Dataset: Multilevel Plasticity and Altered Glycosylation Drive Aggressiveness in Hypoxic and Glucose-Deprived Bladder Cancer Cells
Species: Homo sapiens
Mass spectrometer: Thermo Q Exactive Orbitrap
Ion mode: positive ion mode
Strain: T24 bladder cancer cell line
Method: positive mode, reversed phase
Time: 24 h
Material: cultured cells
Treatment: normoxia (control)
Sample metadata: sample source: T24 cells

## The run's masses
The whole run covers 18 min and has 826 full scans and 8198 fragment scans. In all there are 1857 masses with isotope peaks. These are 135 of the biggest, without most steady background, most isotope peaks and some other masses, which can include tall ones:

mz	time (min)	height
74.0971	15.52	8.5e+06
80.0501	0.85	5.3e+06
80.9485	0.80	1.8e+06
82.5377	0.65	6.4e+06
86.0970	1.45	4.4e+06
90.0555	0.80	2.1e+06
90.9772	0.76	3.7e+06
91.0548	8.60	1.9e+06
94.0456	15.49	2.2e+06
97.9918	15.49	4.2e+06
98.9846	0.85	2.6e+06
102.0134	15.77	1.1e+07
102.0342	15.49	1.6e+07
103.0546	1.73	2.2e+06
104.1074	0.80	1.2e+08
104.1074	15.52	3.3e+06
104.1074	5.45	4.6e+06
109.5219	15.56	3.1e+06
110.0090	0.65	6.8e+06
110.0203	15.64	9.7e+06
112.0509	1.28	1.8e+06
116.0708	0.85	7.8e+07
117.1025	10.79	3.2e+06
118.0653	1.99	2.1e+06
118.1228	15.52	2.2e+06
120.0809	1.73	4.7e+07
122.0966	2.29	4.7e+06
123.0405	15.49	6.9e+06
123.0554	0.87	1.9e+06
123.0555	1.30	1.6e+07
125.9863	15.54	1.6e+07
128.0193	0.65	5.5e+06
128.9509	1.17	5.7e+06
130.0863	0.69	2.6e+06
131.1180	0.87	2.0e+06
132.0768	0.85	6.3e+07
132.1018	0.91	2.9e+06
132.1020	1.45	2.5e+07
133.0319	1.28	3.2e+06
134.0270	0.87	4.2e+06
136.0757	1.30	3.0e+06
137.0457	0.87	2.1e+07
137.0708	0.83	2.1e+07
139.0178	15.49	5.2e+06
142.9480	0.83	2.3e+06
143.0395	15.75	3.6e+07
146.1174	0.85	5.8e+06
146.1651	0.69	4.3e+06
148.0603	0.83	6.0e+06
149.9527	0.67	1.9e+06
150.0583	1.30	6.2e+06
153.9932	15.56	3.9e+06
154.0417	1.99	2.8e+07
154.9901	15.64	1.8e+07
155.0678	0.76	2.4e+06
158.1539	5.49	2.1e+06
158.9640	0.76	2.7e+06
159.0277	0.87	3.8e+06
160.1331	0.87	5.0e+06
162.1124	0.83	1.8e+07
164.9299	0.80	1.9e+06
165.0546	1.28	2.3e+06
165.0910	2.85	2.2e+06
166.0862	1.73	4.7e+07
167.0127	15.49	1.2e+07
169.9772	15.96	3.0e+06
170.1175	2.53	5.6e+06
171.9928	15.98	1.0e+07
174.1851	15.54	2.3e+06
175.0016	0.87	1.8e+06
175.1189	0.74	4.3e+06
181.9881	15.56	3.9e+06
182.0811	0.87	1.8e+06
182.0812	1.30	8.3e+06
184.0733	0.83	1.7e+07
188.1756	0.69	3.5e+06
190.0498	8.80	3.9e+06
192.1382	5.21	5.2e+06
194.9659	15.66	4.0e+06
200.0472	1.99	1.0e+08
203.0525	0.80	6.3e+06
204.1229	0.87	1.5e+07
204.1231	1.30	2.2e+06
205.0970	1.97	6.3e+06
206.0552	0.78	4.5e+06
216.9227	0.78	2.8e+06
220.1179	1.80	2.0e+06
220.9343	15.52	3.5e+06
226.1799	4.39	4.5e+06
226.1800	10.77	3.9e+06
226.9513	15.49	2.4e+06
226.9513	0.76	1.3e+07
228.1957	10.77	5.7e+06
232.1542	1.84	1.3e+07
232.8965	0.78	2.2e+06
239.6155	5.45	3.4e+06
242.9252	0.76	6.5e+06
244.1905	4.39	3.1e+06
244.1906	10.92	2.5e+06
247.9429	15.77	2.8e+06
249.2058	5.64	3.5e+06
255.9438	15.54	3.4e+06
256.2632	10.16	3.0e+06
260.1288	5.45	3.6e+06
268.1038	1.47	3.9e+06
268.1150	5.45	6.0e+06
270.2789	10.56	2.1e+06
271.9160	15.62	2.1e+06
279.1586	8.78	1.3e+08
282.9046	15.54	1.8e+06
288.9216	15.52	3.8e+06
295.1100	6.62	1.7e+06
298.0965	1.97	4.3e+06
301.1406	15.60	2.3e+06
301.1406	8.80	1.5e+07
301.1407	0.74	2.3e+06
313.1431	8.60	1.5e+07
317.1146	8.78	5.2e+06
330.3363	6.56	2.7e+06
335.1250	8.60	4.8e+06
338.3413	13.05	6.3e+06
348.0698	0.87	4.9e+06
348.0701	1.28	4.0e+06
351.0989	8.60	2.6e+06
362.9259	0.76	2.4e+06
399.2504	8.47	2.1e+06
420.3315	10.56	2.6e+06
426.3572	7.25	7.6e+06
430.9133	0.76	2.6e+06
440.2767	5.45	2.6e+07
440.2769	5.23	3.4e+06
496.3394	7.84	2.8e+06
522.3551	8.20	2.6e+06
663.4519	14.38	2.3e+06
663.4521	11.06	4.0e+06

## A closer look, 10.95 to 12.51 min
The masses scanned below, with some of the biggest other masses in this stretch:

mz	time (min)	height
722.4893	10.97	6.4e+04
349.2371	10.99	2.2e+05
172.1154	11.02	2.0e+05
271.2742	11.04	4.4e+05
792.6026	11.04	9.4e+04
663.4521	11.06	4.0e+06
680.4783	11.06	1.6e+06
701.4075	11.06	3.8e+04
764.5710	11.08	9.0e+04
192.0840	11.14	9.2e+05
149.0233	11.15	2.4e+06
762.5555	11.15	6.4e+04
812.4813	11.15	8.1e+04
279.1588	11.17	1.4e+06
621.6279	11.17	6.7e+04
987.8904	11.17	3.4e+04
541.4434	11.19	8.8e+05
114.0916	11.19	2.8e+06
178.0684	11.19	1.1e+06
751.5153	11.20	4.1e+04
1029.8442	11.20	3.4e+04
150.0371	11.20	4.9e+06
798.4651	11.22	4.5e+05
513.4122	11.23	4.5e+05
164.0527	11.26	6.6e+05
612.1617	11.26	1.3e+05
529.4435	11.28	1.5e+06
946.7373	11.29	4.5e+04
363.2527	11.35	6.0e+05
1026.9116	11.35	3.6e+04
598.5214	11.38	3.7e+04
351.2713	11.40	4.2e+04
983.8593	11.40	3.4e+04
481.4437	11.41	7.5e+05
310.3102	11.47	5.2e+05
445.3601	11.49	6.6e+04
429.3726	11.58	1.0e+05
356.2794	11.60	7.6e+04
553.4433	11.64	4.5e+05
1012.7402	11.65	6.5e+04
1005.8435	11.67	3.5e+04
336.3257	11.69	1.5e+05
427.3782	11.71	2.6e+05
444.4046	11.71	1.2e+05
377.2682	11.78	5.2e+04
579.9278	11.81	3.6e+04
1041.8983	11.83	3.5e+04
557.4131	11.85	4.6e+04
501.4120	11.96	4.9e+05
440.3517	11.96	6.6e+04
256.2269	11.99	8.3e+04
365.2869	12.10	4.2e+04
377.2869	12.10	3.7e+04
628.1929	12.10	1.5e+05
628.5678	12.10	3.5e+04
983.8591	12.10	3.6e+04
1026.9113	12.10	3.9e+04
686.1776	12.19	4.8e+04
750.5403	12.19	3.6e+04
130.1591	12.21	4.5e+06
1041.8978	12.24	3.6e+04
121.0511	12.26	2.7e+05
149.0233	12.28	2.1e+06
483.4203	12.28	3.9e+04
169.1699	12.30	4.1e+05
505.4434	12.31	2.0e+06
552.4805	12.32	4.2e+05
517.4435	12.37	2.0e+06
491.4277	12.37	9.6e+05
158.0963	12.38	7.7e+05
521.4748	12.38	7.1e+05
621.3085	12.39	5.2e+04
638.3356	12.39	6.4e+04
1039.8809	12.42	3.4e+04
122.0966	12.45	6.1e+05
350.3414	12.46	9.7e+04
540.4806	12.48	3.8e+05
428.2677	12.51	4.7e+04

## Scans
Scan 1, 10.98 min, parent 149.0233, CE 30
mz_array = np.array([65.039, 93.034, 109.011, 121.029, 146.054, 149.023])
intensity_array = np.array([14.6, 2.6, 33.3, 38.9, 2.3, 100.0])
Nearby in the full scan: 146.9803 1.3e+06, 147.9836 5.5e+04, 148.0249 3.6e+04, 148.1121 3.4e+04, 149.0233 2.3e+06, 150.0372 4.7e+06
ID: Ion formula C8H5O3+; adduct and structure open. May be an in-source fragment. (p = 1.00).
Peak formulas, by exact mass: 149.023 = C8H5O3+ (precursor); 121.029 = C7H5O2+ loss of CO; 93.034 = C6H5O+ loss of C2O2; 65.039 = C5H5+ loss of C3O3

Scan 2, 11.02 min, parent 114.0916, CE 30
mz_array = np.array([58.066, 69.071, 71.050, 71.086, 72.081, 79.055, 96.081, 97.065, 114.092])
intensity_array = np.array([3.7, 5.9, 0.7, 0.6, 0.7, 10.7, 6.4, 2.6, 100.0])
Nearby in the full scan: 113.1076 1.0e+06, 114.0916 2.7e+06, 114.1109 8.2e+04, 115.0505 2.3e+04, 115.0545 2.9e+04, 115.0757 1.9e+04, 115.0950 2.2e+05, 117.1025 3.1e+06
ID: Ion formula C6H12NO+; adduct and structure open. (p = 1.00).
Peak formulas, by exact mass: 114.092 = C6H12NO+ (precursor); 97.065 = C6H9O+ loss of NH3; 96.081 = C6H10N+ loss of H2O; 79.055 = C6H7+ loss of H2O + NH3; 72.081 = C4H10N+ loss of C2H2O; 71.086 = C5H11+ loss of HNCO; 71.050 = C4H7O+ loss of C2H5N; 69.071 = C5H9+ loss of CH3NO; 58.066 = C3H8N+ loss of C3H4O

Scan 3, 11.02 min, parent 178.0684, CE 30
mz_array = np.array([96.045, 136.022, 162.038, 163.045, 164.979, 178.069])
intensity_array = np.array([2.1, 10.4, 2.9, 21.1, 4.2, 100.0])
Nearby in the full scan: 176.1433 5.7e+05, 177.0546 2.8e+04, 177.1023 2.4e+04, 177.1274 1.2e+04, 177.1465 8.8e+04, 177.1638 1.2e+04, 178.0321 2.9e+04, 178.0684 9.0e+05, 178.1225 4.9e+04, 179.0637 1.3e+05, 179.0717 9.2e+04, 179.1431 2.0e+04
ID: C10H12NS+; most likely C10H11NS as [M+H]+. No structure assigned. (p = 0.79).
Peak formulas, by exact mass: 178.069 = C10H12NS+ (precursor); 163.045 = C9H9NS+•; 162.038 = C9H8NS+ loss of CH4; 136.022 = C7H6NS+ loss of C3H6

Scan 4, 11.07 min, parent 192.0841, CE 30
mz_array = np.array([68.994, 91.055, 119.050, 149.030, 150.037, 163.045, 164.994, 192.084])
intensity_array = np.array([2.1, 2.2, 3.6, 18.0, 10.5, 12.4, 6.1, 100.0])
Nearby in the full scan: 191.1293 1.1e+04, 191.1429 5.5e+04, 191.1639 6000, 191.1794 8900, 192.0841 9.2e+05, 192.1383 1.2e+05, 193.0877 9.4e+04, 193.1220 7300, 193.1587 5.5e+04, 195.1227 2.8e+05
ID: Ion formula C11H14NS+; adduct and structure open. (p = 0.99).
Peak formulas, by exact mass: 192.084 = C11H14NS+ (precursor); 163.045 = C9H9NS+•; 150.037 = C8H8NS+ loss of C3H6; 149.030 = C8H7NS+•; 91.055 = C7H7+

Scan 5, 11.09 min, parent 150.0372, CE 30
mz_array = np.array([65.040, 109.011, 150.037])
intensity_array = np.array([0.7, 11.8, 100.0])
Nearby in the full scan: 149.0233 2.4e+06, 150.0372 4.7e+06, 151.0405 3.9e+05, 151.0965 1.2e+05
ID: Ion formula C8H8NS+; adduct and structure open. (p = 1.00). Likely class: Benzothiazoles.
Peak formulas, by exact mass: 150.037 = C8H8NS+ (precursor); 109.011 = C6H5S+ loss of C2H3N; 65.040 = C5H5+ loss of C3H3NS

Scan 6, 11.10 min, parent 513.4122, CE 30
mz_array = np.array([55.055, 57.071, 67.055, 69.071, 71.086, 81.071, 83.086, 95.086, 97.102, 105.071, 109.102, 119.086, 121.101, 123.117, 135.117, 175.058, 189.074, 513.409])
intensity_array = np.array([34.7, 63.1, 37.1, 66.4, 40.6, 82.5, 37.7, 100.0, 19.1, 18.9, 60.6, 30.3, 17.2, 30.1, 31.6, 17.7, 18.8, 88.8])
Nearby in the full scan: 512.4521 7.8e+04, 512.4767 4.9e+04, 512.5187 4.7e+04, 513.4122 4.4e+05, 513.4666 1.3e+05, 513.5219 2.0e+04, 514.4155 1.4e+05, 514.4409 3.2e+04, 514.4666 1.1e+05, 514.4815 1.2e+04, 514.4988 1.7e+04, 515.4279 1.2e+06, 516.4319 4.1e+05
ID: Low-mass fragments fit 135.117 C10H15+, 123.117 C9H15+, 121.101 C9H13+, 119.086 C9H11+, 109.102 C8H13+, 105.071 C8H9+, 97.102 C7H13+, 95.086 C7H11+, 83.086 C6H11+, 81.071 C6H9+, 71.086 C5H11+, 69.071 C5H9+, 67.055 C5H7+, 57.071 C4H9+, 55.055 C4H7+. Formula: undetermined. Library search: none. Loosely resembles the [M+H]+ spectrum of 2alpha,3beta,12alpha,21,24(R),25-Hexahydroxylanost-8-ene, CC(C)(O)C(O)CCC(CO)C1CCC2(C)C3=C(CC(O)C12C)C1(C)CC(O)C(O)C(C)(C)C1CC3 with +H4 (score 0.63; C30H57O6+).

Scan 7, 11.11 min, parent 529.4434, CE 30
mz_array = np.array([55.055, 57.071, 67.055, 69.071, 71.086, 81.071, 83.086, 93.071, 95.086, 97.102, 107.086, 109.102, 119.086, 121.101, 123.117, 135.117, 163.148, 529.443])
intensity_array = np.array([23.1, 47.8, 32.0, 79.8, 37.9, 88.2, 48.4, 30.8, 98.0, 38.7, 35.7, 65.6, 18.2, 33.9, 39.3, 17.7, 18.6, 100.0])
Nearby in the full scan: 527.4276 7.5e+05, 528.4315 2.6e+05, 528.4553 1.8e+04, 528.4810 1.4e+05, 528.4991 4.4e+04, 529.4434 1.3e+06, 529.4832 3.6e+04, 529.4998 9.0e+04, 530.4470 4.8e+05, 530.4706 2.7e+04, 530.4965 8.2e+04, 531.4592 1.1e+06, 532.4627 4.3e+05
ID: Low-mass fragments fit 123.117 C9H15+, 121.101 C9H13+, 119.086 C9H11+, 109.102 C8H13+, 107.086 C8H11+, 97.102 C7H13+, 95.086 C7H11+, 93.071 C7H9+, 83.086 C6H11+, 81.071 C6H9+, 71.086 C5H11+, 69.071 C5H9+, 67.055 C5H7+, 57.071 C4H9+, 55.055 C4H7+. Formula: undetermined. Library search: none.

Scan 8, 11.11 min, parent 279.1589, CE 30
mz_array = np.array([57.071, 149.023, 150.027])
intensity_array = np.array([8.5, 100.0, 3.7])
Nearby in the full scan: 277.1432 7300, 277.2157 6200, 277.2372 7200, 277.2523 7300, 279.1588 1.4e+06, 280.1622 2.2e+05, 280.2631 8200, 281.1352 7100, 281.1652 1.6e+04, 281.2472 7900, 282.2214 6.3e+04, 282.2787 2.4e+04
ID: [M+H]+ of C16H22O4; a weak lead is Dibutyl phthalate, CCCCOC(=O)c1ccccc1C(=O)OCCCC or something close to it. (p = 0.68).
Peak formulas, by exact mass: 149.023 = C8H5O3+; 57.071 = C4H9+

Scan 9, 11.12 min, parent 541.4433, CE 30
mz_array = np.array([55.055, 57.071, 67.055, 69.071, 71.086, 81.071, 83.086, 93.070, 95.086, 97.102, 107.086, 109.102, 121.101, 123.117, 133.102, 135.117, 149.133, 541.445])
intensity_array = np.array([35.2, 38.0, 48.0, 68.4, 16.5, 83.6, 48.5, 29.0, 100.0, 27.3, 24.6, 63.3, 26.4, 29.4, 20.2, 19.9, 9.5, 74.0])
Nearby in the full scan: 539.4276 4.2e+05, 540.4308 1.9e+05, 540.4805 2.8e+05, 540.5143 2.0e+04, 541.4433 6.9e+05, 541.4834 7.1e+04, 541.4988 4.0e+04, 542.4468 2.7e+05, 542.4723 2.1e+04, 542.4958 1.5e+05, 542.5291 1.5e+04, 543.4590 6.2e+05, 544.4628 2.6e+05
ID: Low-mass fragments fit 149.133 C11H17+, 135.117 C10H15+, 133.102 C10H13+, 123.117 C9H15+, 121.101 C9H13+, 109.102 C8H13+, 107.086 C8H11+, 97.102 C7H13+, 95.086 C7H11+, 93.070 C7H9+, 83.086 C6H11+, 81.071 C6H9+, 71.086 C5H11+, 69.071 C5H9+, 67.055 C5H7+, 57.071 C4H9+, 55.055 C4H7+. Formula: undetermined. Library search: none.

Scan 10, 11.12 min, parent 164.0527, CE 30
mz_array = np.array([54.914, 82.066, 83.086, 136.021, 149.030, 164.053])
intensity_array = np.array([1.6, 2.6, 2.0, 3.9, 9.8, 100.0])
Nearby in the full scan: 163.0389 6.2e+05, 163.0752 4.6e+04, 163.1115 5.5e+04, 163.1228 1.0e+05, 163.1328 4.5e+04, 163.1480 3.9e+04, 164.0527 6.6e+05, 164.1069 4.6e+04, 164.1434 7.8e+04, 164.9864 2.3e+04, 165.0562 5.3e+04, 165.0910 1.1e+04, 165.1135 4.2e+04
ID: C9H10NS+; most likely C9H9NS as [M+H]+. No structure assigned. (p = 0.73).
Peak formulas, by exact mass: 164.053 = C9H10NS+ (precursor); 149.030 = C8H7NS+•; 136.021 = C7H6NS+ loss of C2H4; 82.066 = C5H8N+ loss of C4H2S
Candidates, with the chance of each: 0.27 2-ethyl-1,3-benzothiazole, CCc1nc2ccccc2s1 as [M+H]+; 0.04 7-ethylthieno[3,2-c]pyridine, CCc1cncc2ccsc12 as [M+H]+; 0.03 2,3-dimethyl-1,3-benzothiazol-3-ium, Cc1sc2ccccc2[n+]1C as [M]+; 0.66 other

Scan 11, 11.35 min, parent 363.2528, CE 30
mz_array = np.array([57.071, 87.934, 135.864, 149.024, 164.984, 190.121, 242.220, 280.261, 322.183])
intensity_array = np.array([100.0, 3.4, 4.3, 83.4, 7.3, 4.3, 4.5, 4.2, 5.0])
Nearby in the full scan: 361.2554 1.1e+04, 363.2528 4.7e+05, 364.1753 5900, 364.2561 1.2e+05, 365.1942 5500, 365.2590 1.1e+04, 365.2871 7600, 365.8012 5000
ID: C22H35O4+; most likely C22H34O4 as [M+H]+. No structure assigned. (p = 0.98).
Peak formulas, by exact mass: 149.024 = C8H5O3+; 57.071 = C4H9+

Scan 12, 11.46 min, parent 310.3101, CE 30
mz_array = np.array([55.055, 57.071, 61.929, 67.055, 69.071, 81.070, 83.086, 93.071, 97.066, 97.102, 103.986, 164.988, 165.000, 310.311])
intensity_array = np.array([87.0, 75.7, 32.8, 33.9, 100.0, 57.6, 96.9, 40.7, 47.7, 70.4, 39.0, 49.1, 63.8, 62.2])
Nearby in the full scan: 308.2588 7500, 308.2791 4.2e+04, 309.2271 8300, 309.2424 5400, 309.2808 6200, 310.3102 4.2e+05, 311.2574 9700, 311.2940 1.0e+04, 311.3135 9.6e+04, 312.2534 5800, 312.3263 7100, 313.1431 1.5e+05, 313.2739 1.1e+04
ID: Ion formula C20H40NO+; adduct and structure open. (p = 0.98).
Peak formulas, by exact mass: 310.311 = C20H40NO+ (precursor); 97.102 = C7H13+; 97.066 = C6H9O+; 93.071 = C7H9+; 83.086 = C6H11+; 81.070 = C6H9+; 69.071 = C5H9+; 67.055 = C5H7+; 57.071 = C4H9+; 55.055 = C4H7+

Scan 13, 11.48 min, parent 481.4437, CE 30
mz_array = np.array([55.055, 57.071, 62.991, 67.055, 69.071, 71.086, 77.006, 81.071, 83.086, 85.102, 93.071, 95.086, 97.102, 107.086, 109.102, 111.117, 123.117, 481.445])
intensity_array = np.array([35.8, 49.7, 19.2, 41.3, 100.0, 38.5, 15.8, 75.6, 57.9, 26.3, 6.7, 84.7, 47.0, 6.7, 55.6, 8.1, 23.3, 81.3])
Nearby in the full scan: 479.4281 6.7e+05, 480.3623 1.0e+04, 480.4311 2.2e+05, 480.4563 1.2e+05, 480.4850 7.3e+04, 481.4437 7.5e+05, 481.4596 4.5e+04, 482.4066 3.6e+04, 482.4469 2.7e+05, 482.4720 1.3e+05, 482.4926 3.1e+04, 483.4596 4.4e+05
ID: Low-mass fragments fit 123.117 C9H15+, 111.117 C8H15+, 109.102 C8H13+, 107.086 C8H11+, 97.102 C7H13+, 95.086 C7H11+, 93.071 C7H9+, 85.102 C6H13+, 83.086 C6H11+, 81.071 C6H9+, 71.086 C5H11+, 69.071 C5H9+, 67.055 C5H7+, 57.071 C4H9+. Candidate ion formulas, none certain: C31H61OS+, score 0.41. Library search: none.

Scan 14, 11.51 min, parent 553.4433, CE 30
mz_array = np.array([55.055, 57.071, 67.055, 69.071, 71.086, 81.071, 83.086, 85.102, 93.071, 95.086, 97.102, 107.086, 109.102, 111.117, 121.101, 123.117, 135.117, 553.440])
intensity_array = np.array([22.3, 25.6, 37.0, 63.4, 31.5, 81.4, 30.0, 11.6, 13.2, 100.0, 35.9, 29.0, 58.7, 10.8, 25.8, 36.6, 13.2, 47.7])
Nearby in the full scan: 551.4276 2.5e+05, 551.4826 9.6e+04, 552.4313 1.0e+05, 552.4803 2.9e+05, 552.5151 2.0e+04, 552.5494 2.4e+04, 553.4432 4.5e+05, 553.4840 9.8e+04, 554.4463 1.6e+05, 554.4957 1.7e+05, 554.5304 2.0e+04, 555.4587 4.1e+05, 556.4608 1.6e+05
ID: Low-mass fragments fit 135.117 C10H15+, 123.117 C9H15+, 121.101 C9H13+, 111.117 C8H15+, 109.102 C8H13+, 107.086 C8H11+, 97.102 C7H13+, 95.086 C7H11+, 93.071 C7H9+, 85.102 C6H13+, 83.086 C6H11+, 81.071 C6H9+, 71.086 C5H11+, 69.071 C5H9+, 67.055 C5H7+, 57.071 C4H9+, 55.055 C4H7+. Formula: undetermined. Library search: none.

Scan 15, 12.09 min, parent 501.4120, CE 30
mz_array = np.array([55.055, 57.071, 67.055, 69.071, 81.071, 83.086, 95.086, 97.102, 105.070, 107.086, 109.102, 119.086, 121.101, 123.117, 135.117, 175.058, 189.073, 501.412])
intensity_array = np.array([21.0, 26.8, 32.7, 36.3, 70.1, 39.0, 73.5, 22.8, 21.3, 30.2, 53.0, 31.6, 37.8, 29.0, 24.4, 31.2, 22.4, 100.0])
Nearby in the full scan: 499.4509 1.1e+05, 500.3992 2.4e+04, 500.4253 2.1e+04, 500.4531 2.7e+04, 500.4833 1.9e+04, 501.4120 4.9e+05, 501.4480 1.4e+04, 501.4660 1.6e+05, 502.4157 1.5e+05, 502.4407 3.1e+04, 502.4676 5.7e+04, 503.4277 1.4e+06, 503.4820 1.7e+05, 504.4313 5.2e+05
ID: Level 4: C33H57OS+.
Peak formulas, by exact mass: 501.412 = C33H57OS+ (precursor); 189.073 = C12H13S+; 175.058 = C11H11S+; 135.117 = C10H15+; 123.117 = C9H15+; 121.101 = C9H13+; 119.086 = C9H11+; 109.102 = C8H13+; 107.086 = C8H11+; 105.070 = C8H9+; 97.102 = C7H13+; 95.086 = C7H11+; 83.086 = C6H11+; 81.071 = C6H9+; 69.071 = C5H9+; 67.055 = C5H7+; 57.071 = C4H9+; 55.055 = C4H7+

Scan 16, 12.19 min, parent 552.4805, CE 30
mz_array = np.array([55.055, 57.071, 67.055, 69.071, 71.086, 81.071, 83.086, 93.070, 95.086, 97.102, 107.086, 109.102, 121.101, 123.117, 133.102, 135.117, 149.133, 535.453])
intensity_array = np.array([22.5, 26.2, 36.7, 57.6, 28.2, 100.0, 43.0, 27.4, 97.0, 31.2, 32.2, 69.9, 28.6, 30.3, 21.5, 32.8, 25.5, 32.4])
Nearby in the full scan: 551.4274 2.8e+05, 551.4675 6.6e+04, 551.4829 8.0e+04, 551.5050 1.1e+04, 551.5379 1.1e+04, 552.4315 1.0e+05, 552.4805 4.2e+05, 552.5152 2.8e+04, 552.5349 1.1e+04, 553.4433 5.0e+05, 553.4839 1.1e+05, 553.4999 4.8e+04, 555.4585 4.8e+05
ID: Candidate ion formulas, none certain: C34H66NO2S+, score 0.74. If C34H66NO2S+: fragment formulas: 149.133 C11H17+, 135.117 C10H15+, 133.102 C10H13+, 123.117 C9H15+, 121.101 C9H13+, 109.102 C8H13+, 107.086 C8H11+, 97.102 C7H13+, 95.086 C7H11+, 93.070 C7H9+, 83.086 C6H11+, 81.071 C6H9+, 71.086 C5H11+, 69.071 C5H9+, 67.055 C5H7+, 57.071 C4H9+, 55.055 C4H7+. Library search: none.

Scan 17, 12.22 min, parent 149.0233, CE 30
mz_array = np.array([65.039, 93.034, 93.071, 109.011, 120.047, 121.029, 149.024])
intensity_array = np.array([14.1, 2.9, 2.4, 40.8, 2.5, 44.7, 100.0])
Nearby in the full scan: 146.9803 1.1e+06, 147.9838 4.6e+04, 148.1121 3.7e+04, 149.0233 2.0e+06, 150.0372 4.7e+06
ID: Ion formula C8H5O3+; adduct and structure open. May be an in-source fragment. (p = 1.00).
Peak formulas, by exact mass: 149.024 = C8H5O3+ (precursor); 121.029 = C7H5O2+ loss of CO; 93.034 = C6H5O+ loss of C2O2; 65.039 = C5H5+ loss of C3O3

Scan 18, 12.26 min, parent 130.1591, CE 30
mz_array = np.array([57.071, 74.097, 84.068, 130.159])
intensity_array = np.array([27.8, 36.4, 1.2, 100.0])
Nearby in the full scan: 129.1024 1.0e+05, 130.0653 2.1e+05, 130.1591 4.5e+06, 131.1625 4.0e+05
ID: Ion formula C8H20N+; adduct and structure open. (p = 1.00).
Peak formulas, by exact mass: 130.159 = C8H20N+ (precursor); 74.097 = C4H12N+ loss of C4H8; 57.071 = C4H9+ loss of C4H11N

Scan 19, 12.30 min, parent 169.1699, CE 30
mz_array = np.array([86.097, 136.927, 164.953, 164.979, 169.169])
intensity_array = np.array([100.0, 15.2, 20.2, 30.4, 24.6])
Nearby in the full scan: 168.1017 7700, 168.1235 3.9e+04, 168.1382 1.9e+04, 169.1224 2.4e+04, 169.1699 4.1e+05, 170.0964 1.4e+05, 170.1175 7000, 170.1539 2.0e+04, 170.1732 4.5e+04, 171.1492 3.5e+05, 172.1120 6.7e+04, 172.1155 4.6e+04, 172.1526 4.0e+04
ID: C10H21N2+; most likely C10H20N2 as [M+H]+. No structure assigned. (p = 0.71).
Peak formulas, by exact mass: 169.169 = C10H21N2+ (precursor); 86.097 = C5H12N+ loss of C5H9N
Candidates for C10H20N2 [M+H]+, with the chance of each: 0.33 4-Piperidinopiperidine, C1CCN(C2CCNCC2)CC1; 0.67 other

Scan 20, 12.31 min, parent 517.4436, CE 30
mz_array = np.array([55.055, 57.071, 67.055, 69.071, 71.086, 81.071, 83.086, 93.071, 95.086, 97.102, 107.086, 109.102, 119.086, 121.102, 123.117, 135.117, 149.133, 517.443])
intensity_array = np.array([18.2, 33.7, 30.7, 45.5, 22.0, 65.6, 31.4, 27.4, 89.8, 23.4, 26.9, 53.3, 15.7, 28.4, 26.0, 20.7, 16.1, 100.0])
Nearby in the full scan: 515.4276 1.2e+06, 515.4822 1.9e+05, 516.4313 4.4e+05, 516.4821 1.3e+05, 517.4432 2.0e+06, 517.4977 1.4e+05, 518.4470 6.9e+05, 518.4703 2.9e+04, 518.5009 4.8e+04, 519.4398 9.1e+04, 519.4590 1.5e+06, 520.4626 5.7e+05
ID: Candidate ion formulas, none certain: C34H61OS+, score 0.50. The first would be C34H60OS as [M+H]+. If C34H61OS+: fragment formulas: 149.133 C11H17+, 135.117 C10H15+, 123.117 C9H15+, 121.102 C9H13+, 119.086 C9H11+, 109.102 C8H13+, 107.086 C8H11+, 97.102 C7H13+, 95.086 C7H11+, 93.071 C7H9+, 83.086 C6H11+, 81.071 C6H9+, 71.086 C5H11+, 69.071 C5H9+, 67.055 C5H7+, 57.071 C4H9+, 55.055 C4H7+. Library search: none.

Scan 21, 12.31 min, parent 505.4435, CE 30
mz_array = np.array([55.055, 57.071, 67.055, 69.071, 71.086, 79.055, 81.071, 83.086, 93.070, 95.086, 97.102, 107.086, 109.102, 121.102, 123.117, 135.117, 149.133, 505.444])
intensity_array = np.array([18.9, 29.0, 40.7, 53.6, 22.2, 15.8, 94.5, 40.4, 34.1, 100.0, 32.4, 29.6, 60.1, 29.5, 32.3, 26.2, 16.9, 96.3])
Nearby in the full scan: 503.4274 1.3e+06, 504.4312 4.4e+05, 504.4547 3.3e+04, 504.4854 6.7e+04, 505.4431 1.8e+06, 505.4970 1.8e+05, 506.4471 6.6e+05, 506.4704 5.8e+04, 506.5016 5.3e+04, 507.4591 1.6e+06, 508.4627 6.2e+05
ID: Candidate ion formulas, none certain: C33H61OS+, score 0.53. If C33H61OS+: assigned ions: 149.133 C11H17+, 135.117 C10H15+, 123.117 C9H15+, 121.102 C9H13+, 109.102 C8H13+, 107.086 C8H11+, 97.102 C7H13+, 95.086 C7H11+, 93.070 C7H9+, 83.086 C6H11+, 81.071 C6H9+, 79.055 C6H7+, 71.086 C5H11+, 69.071 C5H9+, 67.055 C5H7+, 57.071 C4H9+, 55.055 C4H7+. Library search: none.

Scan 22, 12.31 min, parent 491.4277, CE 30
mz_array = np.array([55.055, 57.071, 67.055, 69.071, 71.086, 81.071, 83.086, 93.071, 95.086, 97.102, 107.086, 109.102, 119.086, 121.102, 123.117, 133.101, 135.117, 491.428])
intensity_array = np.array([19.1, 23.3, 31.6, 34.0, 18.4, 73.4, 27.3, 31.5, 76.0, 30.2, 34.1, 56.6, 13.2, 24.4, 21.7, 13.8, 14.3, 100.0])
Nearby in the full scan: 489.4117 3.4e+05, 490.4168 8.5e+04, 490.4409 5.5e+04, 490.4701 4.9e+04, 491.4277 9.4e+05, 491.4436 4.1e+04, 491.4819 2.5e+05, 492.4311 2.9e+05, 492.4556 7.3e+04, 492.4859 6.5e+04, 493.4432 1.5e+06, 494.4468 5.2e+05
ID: Low-mass fragments fit 135.117 C10H15+, 133.101 C10H13+, 123.117 C9H15+, 121.102 C9H13+, 119.086 C9H11+, 109.102 C8H13+, 107.086 C8H11+, 97.102 C7H13+, 95.086 C7H11+, 93.071 C7H9+, 83.086 C6H11+, 81.071 C6H9+, 71.086 C5H11+, 69.071 C5H9+, 67.055 C5H7+, 57.071 C4H9+, 55.055 C4H7+. Candidate ion formulas, none certain: C32H59OS+, score 0.46. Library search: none.

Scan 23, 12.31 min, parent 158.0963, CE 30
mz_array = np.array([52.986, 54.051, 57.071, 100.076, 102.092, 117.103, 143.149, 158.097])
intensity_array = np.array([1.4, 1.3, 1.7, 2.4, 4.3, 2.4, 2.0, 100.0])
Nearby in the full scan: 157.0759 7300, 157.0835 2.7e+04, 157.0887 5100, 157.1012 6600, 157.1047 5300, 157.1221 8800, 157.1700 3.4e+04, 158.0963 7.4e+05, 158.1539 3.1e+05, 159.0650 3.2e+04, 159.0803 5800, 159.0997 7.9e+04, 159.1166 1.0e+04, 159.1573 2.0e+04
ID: Ion formula probably C11H12N+. May be an in-source fragment.

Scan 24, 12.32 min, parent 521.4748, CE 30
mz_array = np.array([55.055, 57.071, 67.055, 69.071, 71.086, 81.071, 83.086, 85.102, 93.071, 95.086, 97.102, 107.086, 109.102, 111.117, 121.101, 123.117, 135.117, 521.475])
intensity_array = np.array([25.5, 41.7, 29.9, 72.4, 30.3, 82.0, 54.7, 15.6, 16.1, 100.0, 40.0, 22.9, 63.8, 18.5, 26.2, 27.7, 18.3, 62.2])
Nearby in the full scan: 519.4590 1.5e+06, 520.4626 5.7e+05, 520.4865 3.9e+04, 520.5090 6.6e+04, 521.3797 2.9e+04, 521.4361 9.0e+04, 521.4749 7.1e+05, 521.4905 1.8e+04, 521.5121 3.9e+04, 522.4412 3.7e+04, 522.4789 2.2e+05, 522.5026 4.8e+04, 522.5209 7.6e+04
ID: Low-mass fragments fit 135.117 C10H15+, 123.117 C9H15+, 121.101 C9H13+, 111.117 C8H15+, 109.102 C8H13+, 107.086 C8H11+, 97.102 C7H13+, 95.086 C7H11+, 93.071 C7H9+, 85.102 C6H13+, 83.086 C6H11+, 81.071 C6H9+, 71.086 C5H11+, 69.071 C5H9+, 67.055 C5H7+, 57.071 C4H9+, 55.055 C4H7+. Candidate ion formulas, none certain: C34H65OS+, score 0.42. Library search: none.

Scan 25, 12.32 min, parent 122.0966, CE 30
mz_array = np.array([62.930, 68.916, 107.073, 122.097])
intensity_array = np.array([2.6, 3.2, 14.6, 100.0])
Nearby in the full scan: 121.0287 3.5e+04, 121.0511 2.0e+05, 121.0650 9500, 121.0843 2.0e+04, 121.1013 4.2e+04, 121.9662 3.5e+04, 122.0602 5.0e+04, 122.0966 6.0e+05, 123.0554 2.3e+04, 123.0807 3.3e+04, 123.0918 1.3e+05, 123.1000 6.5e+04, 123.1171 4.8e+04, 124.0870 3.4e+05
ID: C8H12N+; most likely C8H11N as [M+H]+. No structure assigned. (p = 0.77).
Peak formulas, by exact mass: 122.097 = C8H12N+ (precursor); 107.073 = C7H9N+•
Candidates for C8H11N [M+H]+, with the chance of each: 0.36 N,N-Dimethylaniline, CN(C)c1ccccc1; 0.13 2,4-Dimethylaniline, Cc1ccc(N)c(C)c1; 0.10 3,4-Dimethylaniline, Cc1ccc(N)cc1C; 0.41 other

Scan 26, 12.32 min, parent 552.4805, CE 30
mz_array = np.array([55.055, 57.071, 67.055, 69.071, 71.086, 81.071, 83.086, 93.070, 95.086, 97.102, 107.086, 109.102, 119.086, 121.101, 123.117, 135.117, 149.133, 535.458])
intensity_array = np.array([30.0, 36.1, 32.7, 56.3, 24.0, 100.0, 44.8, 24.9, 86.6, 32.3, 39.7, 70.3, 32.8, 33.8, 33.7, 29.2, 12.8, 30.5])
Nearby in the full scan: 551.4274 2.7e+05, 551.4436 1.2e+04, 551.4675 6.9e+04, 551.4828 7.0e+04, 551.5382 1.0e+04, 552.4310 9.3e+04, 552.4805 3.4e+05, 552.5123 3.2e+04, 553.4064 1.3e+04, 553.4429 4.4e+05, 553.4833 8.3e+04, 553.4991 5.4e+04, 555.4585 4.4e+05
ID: Losses from the precursor: NH3 to 535.458. Candidate ion formulas, none certain: C34H66NO2S+, score 0.59. If C34H66NO2S+: fragments: 535.458 C34H63O2S+, 149.133 C11H17+, 135.117 C10H15+, 123.117 C9H15+, 121.101 C9H13+, 119.086 C9H11+, 109.102 C8H13+, 107.086 C8H11+, 97.102 C7H13+, 95.086 C7H11+, 93.070 C7H9+, 83.086 C6H11+, 81.071 C6H9+, 71.086 C5H11+, 69.071 C5H9+, 67.055 C5H7+, 57.071 C4H9+, 55.055 C4H7+. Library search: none.

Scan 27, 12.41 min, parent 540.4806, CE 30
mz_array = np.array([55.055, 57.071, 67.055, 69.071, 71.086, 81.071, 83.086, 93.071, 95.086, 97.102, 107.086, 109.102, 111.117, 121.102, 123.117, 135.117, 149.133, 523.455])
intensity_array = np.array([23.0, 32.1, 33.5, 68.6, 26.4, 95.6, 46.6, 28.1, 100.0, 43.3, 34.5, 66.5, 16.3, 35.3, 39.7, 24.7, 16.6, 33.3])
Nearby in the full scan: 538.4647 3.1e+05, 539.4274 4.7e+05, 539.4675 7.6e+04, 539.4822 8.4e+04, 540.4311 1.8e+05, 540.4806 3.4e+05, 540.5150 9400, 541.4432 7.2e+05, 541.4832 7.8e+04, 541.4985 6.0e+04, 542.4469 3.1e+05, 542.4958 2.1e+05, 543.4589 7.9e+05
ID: Losses from the precursor: NH3 to 523.455. Low-mass fragments fit 149.133 C11H17+, 135.117 C10H15+, 123.117 C9H15+, 121.102 C9H13+, 111.117 C8H15+, 109.102 C8H13+, 107.086 C8H11+, 97.102 C7H13+, 95.086 C7H11+, 93.071 C7H9+, 83.086 C6H11+, 81.071 C6H9+, 71.086 C5H11+, 69.071 C5H9+, 67.055 C5H7+, 57.071 C4H9+, 55.055 C4H7+. Candidate ion formulas, none certain: C33H66NO2S+, score 0.49. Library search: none.

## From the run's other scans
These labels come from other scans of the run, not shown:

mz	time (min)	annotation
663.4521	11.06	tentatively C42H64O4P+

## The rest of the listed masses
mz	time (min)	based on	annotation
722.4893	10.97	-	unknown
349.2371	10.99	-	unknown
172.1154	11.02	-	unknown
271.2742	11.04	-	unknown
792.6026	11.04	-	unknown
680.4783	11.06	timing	probably [M+NH4]+ of the molecule that gives 663.4521 (tentatively C42H63O4P)
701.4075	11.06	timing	probably [M+K]+ of the molecule that gives 663.4521 (tentatively C42H63O4P)
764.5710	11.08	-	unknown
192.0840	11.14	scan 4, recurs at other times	C11H14NS+ (perhaps background, or a peak's tail)
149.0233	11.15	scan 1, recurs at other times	C8H5O3+ (perhaps background, or a peak's tail)
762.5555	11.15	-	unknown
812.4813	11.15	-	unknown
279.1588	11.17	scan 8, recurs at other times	tentatively Dibutyl phthalate or an isomer, C16H22O4 [M+H]+, usually a lab contaminant (perhaps background, or a peak's tail)
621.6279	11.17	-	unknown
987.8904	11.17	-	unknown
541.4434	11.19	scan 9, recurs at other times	unknown (perhaps background, or a peak's tail)
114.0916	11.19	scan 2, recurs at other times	C6H12NO+ (perhaps background, or a peak's tail)
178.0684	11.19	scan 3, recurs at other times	probably C10H11NS [M+H]+ (perhaps background, or a peak's tail)
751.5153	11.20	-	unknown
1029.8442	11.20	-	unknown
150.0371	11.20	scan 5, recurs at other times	C8H8NS+ (perhaps background, or a peak's tail)
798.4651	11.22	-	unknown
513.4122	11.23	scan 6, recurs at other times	unknown (perhaps background, or a peak's tail)
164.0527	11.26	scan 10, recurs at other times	probably C9H9NS [M+H]+ (perhaps background, or a peak's tail)
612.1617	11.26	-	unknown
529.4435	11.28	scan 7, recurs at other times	unknown (perhaps background, or a peak's tail)
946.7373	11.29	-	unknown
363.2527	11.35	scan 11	probably C22H34O4 [M+H]+
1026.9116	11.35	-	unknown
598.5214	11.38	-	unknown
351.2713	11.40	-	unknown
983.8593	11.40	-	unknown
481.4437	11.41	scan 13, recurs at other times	unknown (perhaps background, or a peak's tail)
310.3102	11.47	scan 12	C20H40NO+
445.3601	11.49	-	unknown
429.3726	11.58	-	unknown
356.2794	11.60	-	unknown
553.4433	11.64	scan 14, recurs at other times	unknown (perhaps background, or a peak's tail)
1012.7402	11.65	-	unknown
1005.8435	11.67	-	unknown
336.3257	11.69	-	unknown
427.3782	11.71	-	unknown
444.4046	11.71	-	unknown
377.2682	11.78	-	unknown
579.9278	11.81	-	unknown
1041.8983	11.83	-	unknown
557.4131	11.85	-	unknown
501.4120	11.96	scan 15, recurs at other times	C33H57OS+ (perhaps background, or a peak's tail)
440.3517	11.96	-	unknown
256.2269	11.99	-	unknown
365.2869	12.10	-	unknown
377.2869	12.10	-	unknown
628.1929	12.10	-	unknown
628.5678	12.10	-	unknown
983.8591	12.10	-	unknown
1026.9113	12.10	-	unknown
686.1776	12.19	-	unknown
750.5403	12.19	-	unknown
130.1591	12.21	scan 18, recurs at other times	C8H20N+ (perhaps background, or a peak's tail)
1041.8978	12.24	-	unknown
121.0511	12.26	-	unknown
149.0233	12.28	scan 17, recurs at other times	C8H5O3+ (perhaps background, or a peak's tail)
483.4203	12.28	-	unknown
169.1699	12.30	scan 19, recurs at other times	probably C10H20N2 [M+H]+ (perhaps background, or a peak's tail)
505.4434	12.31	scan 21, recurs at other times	unknown (perhaps background, or a peak's tail)
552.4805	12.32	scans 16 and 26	unknown
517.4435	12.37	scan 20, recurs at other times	unknown (perhaps background, or a peak's tail)
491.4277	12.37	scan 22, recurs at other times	unknown (perhaps background, or a peak's tail)
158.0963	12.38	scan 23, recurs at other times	tentatively C11H12N+ (perhaps background, or a peak's tail)
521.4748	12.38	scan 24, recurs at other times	unknown (perhaps background, or a peak's tail)
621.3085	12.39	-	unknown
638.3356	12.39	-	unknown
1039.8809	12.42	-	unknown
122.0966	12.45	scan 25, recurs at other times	probably C8H11N [M+H]+ (perhaps background, or a peak's tail)
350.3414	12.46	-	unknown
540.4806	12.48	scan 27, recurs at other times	unknown (perhaps background, or a peak's tail)
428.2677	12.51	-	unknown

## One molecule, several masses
- At 11.06 min, 3 masses probably come from one molecule, C42H63O4P: 663.4521 [M+H]+, 680.4783 [M+NH4]+ and 701.4075 [M+K]+.